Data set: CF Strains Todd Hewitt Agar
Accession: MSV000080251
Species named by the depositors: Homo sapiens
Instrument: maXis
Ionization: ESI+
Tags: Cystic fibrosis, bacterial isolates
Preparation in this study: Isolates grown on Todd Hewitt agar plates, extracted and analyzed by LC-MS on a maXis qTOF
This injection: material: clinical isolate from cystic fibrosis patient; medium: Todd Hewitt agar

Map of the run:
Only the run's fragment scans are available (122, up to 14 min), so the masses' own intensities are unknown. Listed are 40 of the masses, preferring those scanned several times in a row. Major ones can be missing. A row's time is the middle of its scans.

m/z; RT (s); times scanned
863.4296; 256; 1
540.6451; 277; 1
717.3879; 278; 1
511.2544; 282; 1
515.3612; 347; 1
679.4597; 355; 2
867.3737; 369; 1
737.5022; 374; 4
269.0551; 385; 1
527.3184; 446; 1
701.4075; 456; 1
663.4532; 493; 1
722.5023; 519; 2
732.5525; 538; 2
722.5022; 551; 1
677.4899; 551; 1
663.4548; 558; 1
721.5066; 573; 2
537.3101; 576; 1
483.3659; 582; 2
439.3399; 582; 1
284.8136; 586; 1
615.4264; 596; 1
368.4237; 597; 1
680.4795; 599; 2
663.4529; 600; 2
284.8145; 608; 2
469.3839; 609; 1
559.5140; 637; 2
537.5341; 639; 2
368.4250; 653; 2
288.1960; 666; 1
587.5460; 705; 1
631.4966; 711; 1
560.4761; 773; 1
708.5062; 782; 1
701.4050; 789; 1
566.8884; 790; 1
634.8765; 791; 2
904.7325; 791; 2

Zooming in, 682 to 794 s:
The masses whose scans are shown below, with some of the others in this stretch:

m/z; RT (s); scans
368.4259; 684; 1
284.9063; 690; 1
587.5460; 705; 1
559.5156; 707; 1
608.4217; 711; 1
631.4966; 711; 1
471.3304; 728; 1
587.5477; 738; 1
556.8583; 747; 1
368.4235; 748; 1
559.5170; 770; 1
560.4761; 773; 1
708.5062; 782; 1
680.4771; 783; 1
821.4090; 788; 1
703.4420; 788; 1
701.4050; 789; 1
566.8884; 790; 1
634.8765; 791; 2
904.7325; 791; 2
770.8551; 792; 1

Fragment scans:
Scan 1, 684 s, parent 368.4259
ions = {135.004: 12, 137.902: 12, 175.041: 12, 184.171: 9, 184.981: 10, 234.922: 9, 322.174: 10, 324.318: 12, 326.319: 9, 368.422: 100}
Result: Tentative composition C25H54N+. A better scan would help confirm this.

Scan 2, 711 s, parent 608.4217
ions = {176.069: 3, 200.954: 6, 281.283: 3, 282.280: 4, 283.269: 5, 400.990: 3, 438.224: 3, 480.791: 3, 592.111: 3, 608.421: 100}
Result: Tentative composition C36H60NNaO3P+. This ion alone may not settle the call.

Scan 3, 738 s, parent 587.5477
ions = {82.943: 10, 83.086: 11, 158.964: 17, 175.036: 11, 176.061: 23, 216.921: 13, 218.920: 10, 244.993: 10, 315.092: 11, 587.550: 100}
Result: By mass alone: 83.086 C6H11+. No confident formula. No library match.

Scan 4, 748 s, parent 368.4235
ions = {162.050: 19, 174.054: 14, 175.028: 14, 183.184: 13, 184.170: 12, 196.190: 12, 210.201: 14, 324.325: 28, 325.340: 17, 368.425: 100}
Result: Tentative composition C25H54N+. A better scan would help confirm this. Much of the strong signal is not assigned to this ion.

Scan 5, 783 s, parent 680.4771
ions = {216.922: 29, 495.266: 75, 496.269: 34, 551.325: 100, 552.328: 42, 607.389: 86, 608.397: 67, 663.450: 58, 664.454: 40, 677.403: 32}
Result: Likely Tris(2,4-di-tert-butylphenyl)phosphate, CC(C)(C)c1ccc(OP(=O)(Oc2ccc(C(C)(C)C)cc2C(C)(C)C)Oc2ccc(C(C)(C)C)cc2C(C)(C)C)c(C(C)(C)C)c1 or a close isomer (C42H63O4P, [M+NH4]+). Class: Organic phosphoric acids and derivatives.
Annotated peaks: m/z 495.266 C30H40O4P+; m/z 551.325 C34H48O4P+; m/z 607.389 C38H56O4P+ (C4H11N lost); m/z 663.450 C42H64O4P+ (NH3 lost)
Structure candidates for C42H63O4P [M+NH4]+, most likely first: Tris(2,4-di-tert-butylphenyl)phosphate, CC(C)(C)c1ccc(OP(=O)(Oc2ccc(C(C)(C)C)cc2C(C)(C)C)Oc2ccc(C(C)(C)C)cc2C(C)(C)C)c(C(C)(C)C)c1 (38%); none of these (62%)

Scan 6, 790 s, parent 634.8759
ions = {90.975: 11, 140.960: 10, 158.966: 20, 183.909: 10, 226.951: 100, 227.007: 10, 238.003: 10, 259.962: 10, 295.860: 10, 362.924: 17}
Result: Reads as salt cluster ion. A better scan would help confirm this.

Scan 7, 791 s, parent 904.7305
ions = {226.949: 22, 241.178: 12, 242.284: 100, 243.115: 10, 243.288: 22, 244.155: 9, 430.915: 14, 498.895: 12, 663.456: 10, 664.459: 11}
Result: Tentative composition C58H98NO6+. A better scan would help confirm this.
Annotated peaks: m/z 241.178 C14H25O3+; m/z 242.284 C16H36N+; m/z 243.115 C19H15+; m/z 244.155 C12H22NO4+; m/z 663.456 C42H63O6+; m/z 664.459 C41H62NO6+

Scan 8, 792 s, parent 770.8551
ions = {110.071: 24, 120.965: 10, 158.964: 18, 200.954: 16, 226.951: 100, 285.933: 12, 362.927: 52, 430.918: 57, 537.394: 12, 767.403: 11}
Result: Reads as salt cluster ion. A better scan would help confirm this.

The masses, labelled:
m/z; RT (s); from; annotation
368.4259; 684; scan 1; tentatively C25H54N+
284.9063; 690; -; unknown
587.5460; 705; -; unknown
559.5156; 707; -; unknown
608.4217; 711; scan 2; tentatively C36H60NNaO3P+
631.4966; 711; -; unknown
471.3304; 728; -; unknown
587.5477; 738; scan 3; unknown
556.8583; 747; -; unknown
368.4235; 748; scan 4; tentatively C25H54N+ (the spectrum may be mixed)
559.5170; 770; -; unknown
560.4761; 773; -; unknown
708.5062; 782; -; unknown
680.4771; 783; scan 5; likely Tris(2,4-di-tert-butylphenyl)phosphate or an isomer, C42H63O4P [M+NH4]+, usually a lab contaminant
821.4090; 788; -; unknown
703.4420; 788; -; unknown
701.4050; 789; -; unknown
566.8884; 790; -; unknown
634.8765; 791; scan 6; probably a salt cluster ion
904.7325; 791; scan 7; tentatively C58H98NO6+
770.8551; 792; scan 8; probably a salt cluster ion